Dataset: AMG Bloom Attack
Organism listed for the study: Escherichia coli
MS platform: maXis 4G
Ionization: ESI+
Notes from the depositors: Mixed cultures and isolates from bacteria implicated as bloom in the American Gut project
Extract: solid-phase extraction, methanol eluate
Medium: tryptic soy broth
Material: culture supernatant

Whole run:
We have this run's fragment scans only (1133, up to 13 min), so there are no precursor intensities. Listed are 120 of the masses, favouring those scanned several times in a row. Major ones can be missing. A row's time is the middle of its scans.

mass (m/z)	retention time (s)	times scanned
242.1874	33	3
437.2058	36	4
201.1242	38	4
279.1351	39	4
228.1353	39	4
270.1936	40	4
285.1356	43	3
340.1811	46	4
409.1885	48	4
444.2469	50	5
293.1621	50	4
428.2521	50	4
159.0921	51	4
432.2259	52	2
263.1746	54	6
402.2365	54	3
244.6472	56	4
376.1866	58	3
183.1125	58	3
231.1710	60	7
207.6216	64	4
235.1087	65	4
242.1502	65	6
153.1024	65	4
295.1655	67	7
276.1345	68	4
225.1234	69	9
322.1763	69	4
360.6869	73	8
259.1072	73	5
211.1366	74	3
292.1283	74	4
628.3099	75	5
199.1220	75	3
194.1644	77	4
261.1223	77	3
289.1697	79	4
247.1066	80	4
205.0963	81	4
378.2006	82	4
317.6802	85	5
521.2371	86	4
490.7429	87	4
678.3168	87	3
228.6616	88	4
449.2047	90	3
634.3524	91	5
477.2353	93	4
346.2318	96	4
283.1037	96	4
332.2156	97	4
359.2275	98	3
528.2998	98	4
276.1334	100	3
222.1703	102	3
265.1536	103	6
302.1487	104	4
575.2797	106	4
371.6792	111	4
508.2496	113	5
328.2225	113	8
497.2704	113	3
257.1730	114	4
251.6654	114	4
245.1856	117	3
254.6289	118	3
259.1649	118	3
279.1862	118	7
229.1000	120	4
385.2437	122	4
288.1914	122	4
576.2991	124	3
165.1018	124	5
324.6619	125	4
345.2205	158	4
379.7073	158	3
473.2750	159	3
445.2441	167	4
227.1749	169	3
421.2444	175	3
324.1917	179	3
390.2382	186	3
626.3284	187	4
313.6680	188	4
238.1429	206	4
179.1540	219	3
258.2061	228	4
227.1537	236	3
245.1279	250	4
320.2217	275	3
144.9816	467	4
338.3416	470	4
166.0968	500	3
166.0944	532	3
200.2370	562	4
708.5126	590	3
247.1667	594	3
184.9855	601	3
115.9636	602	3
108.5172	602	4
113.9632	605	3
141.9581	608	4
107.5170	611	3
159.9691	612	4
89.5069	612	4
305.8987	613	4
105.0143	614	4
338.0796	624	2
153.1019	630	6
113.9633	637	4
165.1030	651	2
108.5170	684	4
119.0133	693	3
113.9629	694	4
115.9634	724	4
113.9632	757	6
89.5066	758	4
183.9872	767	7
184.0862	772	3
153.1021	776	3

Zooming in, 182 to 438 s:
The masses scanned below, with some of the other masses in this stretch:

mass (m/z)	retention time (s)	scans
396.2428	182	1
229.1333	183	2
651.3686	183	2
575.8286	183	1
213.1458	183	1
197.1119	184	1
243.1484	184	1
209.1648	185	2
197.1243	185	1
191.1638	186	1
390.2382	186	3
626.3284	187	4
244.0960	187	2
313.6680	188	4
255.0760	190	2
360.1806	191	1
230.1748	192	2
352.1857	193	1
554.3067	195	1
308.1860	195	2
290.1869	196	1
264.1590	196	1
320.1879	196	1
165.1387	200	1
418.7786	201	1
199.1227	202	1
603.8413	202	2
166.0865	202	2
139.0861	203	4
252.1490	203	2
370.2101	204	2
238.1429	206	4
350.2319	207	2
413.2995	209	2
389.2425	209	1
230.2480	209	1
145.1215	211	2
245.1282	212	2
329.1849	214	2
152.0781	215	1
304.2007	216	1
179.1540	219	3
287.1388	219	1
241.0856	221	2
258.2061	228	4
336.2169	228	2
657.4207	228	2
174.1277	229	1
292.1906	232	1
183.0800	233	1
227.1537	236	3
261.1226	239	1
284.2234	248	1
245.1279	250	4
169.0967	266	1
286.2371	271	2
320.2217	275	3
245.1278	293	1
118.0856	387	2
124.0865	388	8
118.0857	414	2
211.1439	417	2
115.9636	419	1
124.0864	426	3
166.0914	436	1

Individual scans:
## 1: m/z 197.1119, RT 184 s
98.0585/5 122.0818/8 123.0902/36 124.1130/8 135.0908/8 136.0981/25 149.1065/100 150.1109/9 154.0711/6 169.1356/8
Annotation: Not annotated.

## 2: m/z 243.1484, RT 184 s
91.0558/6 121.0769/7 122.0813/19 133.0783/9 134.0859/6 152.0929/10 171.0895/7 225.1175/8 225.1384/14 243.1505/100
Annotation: Precursor loses H2O to 225.1384. Fragments with one fitting formula: 122.0813 C4H12NO3+.

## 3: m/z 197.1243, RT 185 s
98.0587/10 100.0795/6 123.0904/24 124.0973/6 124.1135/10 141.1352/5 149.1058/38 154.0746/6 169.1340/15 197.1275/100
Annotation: Fragments with one fitting formula: 123.0904 C7H11N2+.

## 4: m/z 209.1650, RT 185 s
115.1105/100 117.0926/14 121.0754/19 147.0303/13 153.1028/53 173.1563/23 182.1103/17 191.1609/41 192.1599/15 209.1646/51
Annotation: Composition C12H21N2O+; not identified further. A better scan would help confirm this.

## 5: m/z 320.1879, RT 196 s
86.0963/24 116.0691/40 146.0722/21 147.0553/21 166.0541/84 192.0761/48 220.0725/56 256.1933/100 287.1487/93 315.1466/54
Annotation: Ion formula probably C15H30NO4S+. A better scan would help confirm this.

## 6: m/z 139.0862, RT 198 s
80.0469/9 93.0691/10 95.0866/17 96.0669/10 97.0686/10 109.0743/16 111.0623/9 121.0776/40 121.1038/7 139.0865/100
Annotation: Ion formula probably C7H11N2O+.

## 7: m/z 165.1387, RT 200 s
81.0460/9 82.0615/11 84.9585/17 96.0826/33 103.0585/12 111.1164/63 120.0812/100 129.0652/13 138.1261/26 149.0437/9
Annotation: C10H17N2+; most likely C10H16N2 as [M+H]+. No structure assigned. Confidence 0.73.
Possible structures for C10H16N2 [M+H]+ (probability): 1-N',1-N'-dimethyl-1-phenylethane-1,1-diamine, CN(C)C(C)(N)c1ccccc1 0.12; N-ethyl-3-pyridin-4-ylpropan-1-amine, CCNCCCc1ccncc1 (in silico) 0.04; none of these 0.84
Fragment ions: m/z 111.1164 C8H15+ (C2H2N2 lost); m/z 120.0812 C8H10N+ (C2H7N lost)

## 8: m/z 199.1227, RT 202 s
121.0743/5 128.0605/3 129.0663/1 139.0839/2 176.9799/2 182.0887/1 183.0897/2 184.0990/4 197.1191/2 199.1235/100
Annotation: C13H15N2+; most likely C13H14N2 as [M+H]+. No structure assigned.

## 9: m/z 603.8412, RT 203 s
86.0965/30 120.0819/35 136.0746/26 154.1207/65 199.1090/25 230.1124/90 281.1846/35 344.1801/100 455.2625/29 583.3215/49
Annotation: Fragments with one fitting formula: 86.0965 C5H12N+. Possible markers: 86.0965 (leucine or isoleucine immonium).

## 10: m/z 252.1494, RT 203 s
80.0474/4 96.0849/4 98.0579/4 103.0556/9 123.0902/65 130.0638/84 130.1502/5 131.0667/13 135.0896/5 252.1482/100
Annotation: C16H18N3+; most likely C16H17N3 as [M+H]+. No structure assigned. Confidence 0.72. Class: Indoles and derivatives. A better scan would help confirm this.
Fragment ions: m/z 123.0902 C7H11N2+; m/z 130.0638 C9H8N+; m/z 252.1482 C16H18N3+ precursor

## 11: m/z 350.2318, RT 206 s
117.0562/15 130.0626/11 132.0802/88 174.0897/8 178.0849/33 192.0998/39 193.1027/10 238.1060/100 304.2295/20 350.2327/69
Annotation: Composition C20H32NO4+; not identified further. A better scan would help confirm this. Confidence 0.95.
Fragment ions: m/z 117.0562 C8H7N+•; m/z 132.0802 C9H10N+; m/z 174.0897 C11H12NO+; m/z 178.0849 C10H12NO2+; m/z 238.1060 C12H16NO4+; m/z 350.2327 C20H32NO4+ precursor

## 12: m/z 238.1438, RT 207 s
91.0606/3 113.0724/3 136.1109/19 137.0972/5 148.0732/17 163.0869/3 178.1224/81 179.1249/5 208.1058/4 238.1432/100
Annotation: C13H20NO3+; most likely C13H19NO3 as [M+H]+. No structure assigned. A better scan would help confirm this. Confidence 0.79.
Fragment ions: m/z 136.1109 C9H14N+; m/z 178.1224 C11H16NO+ (C2H4O2 lost); m/z 238.1432 C13H20NO3+ precursor

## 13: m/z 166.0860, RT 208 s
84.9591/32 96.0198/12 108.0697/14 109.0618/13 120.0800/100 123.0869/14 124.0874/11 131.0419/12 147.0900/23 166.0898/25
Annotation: C9H12NO2+; most likely C9H11NO2 as [M+H]+. No structure assigned.

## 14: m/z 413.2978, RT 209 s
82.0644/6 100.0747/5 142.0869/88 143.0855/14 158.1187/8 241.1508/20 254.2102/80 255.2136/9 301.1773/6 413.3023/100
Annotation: Fragments with one fitting formula: 143.0855 C11H11+, 82.0644 C5H8N+.

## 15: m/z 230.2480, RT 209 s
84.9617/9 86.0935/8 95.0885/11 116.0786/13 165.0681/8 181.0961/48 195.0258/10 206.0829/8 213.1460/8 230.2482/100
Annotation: Ion formula probably C14H32NO+.

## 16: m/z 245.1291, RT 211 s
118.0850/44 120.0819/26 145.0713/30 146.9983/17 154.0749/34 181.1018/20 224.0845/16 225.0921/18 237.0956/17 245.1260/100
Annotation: Ion formula probably C14H17N2O2+. A better scan would help confirm this.

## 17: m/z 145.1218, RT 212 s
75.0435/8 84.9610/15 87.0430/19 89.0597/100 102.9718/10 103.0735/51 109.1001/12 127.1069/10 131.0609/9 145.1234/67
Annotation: Precursor loses 2 H2O to 109.1001, C3H6 to 103.0735, C4H8 to 89.0597. Fragments with one fitting formula: 89.0597 C4H9O2+, 87.0430 C4H7O2+, 75.0435 C3H7O2+. Possible markers: 89.0597 (polyethylene glycol unit).

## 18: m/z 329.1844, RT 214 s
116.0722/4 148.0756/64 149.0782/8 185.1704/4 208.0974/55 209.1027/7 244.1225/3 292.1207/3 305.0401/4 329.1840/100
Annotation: Composition C19H25N2O3+; not identified further. A better scan would help confirm this.

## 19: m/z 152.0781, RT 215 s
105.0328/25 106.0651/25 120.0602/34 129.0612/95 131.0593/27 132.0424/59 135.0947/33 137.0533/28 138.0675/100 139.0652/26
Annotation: No confident match or formula.

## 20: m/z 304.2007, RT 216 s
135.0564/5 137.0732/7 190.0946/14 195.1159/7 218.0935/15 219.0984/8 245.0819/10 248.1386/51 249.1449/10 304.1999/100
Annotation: Ion formula probably C17H26N3O2+. A better scan would help confirm this. Confidence 0.70.
Fragment ions: m/z 195.1159 C15H15+; m/z 219.0984 C11H13N3O2+•; m/z 248.1386 C13H18N3O2+ (C4H8 lost); m/z 304.1999 C17H26N3O2+ precursor

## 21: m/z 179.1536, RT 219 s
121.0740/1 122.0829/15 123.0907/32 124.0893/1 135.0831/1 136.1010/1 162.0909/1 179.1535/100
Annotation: C11H19N2+; most likely C11H18N2 as [M+H]+. No structure assigned. A better scan would help confirm this. Confidence 0.79.
Possible structures for C11H18N2 [M+H]+ (probability): Cc1cnc(C)c(CCC(C)C)n1 0.13; 2,5-Dimethyl-3-(2-methylbutyl)pyrazine, CCC(C)Cc1nc(C)cnc1C 0.05; 3,5-dimethyl-2-(3-methylbutyl)pyrazine, Cc1cnc(CCC(C)C)c(C)n1 0.04; 2,3-dimethyl-5-(2-methylbutyl)pyrazine, CCC(C)Cc1cnc(C)c(C)n1 0.04; 5-Isopentyl-2,3-dimethylpyrazine, Cc1ncc(CCC(C)C)nc1C 0.03; none of these 0.71
Fragment ions: m/z 122.0829 C7H10N2+•; m/z 123.0907 C7H11N2+ (C4H8 lost); m/z 179.1535 C11H19N2+ precursor

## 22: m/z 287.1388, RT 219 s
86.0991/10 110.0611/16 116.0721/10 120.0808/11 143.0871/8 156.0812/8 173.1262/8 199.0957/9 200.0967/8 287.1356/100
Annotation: Fragments with one fitting formula: 120.0808 C8H10N+. Possible markers: 120.0808 (phenylalanine immonium).

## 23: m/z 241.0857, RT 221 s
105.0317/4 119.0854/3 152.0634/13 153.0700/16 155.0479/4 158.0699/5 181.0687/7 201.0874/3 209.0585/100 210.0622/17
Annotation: C15H13O3+; most likely C15H12O3 as [M+H]+. No structure assigned. A better scan would help confirm this. Confidence 0.91.
Possible structures for C15H12O3 [M+H]+ (probability): Methyl 2-benzoylbenzoate, COC(=O)c1ccccc1C(=O)c1ccccc1 0.28; none of these 0.72
Fragment ions: m/z 153.0700 C12H9+ (C3H4O3 lost); m/z 209.0585 C14H9O2+ (CH4O lost)

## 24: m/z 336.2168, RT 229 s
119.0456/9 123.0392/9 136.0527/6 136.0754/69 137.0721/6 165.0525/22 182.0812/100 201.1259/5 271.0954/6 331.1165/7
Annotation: Likely C10:0 N-Acyl Tyrosine, CCCCCCCCCC(=O)NC(Cc1ccc(O)cc1)C(=O)O or a close isomer (C19H29NO4, [M+H]+). A better scan would help confirm this. Confidence 0.70.
Possible structures for C19H29NO4 [M+H]+ (probability): C10:0 N-Acyl Tyrosine, CCCCCCCCCC(=O)NC(Cc1ccc(O)cc1)C(=O)O 0.35; none of these 0.65
Fragment ions: m/z 136.0754 C8H10NO+; m/z 182.0812 C9H12NO3+; m/z 201.1259 C14H17O+

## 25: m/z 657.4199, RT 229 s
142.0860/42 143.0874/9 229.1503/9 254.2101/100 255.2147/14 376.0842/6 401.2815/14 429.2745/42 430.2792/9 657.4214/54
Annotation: Ion formula probably C36H57N4O7+. Confidence 0.57.
Fragment ions: m/z 142.0860 C7H12NO2+; m/z 254.2101 C15H28NO2+; m/z 401.2815 C29H37O+; m/z 429.2745 C25H37N2O4+; m/z 657.4214 C36H57N4O7+ precursor

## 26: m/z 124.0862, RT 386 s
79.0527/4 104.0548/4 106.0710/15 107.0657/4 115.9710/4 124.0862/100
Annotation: Ion formula probably C6H10N3+. A better scan would help confirm this.

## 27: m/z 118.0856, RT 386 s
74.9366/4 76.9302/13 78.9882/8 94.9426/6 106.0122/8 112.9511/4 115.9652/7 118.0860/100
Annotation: Composition C5H12NO2+; not identified further. A better scan would help confirm this.

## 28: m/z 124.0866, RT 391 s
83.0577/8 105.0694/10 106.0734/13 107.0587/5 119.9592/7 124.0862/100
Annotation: Composition C6H10N3+; not identified further.

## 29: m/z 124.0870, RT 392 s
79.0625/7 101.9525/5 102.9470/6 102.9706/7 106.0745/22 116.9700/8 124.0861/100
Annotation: Ion formula probably C6H10N3+.

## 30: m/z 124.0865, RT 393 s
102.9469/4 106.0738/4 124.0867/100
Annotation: Composition C6H10N3+; not identified further. A better scan would help confirm this.

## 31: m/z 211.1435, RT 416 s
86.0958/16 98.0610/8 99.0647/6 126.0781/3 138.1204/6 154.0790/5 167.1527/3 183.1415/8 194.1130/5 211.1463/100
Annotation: Precursor loses CO2 to 167.1527. Fragments with one fitting formula: 86.0958 C5H12N+. Possible markers: 86.0958 (leucine or isoleucine immonium).

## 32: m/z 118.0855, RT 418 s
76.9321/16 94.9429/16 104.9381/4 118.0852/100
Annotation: Composition C5H12NO2+; not identified further. A better scan would help confirm this.

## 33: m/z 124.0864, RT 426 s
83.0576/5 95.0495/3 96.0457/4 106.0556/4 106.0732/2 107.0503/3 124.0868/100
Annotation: Ion formula probably C6H10N3+. A better scan would help confirm this.

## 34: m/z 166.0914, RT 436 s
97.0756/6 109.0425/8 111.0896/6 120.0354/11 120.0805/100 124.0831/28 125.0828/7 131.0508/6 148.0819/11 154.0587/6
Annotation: Not annotated.

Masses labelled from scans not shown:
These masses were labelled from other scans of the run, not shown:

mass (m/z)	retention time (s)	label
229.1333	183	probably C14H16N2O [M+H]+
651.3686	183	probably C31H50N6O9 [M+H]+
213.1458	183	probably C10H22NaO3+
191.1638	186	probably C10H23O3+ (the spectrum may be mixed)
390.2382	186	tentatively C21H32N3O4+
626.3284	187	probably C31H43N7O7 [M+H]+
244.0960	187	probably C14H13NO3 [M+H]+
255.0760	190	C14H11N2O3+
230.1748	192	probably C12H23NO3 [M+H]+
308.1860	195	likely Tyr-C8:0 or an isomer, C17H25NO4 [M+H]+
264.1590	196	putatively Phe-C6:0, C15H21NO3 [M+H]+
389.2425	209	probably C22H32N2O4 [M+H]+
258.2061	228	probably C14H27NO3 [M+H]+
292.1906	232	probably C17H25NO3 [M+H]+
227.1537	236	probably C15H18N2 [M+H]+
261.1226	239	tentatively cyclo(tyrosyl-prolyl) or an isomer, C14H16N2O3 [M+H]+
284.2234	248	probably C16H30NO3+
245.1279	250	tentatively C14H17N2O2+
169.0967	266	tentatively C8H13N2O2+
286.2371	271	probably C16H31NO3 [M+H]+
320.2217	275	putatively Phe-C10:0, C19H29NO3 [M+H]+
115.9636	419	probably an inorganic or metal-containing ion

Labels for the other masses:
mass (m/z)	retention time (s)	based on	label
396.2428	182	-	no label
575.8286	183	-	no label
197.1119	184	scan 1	no label
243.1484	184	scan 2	no label
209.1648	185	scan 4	probably C12H21N2O+
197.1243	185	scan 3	no label
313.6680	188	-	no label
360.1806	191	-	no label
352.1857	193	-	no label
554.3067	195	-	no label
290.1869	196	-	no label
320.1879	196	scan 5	tentatively C15H30NO4S+
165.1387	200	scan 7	probably C10H16N2 [M+H]+
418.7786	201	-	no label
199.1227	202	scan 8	probably C13H14N2 [M+H]+
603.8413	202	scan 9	no label
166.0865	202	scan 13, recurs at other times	probably C9H11NO2 [M+H]+ (perhaps background, or a peak's tail)
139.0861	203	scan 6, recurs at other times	tentatively C7H11N2O+ (perhaps background, or a peak's tail)
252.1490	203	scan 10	probably C16H17N3 [M+H]+
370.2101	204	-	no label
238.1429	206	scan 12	probably C13H19NO3 [M+H]+
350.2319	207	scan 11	probably C20H32NO4+
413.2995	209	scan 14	no label
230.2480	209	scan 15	tentatively C14H32NO+
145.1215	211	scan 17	no label
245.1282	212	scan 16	tentatively C14H17N2O2+
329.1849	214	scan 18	probably C19H25N2O3+
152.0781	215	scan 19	no label
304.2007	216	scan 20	tentatively C17H26N3O2+
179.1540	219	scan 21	probably C11H18N2 [M+H]+
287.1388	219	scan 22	no label
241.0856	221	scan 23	probably C15H12O3 [M+H]+
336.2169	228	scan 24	likely C10:0 N-Acyl Tyrosine or an isomer, C19H29NO4 [M+H]+
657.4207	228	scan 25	tentatively C36H57N4O7+
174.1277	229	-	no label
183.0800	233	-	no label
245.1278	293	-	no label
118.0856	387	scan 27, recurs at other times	probably C5H12NO2+ (perhaps background, or a peak's tail)
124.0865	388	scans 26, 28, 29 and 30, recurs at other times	tentatively C6H10N3+ (perhaps background, or a peak's tail)
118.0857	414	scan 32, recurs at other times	probably C5H12NO2+ (perhaps background, or a peak's tail)
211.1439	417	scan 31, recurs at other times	no label (perhaps background, or a peak's tail)
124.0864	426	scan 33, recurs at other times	tentatively C6H10N3+ (perhaps background, or a peak's tail)
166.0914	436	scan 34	no label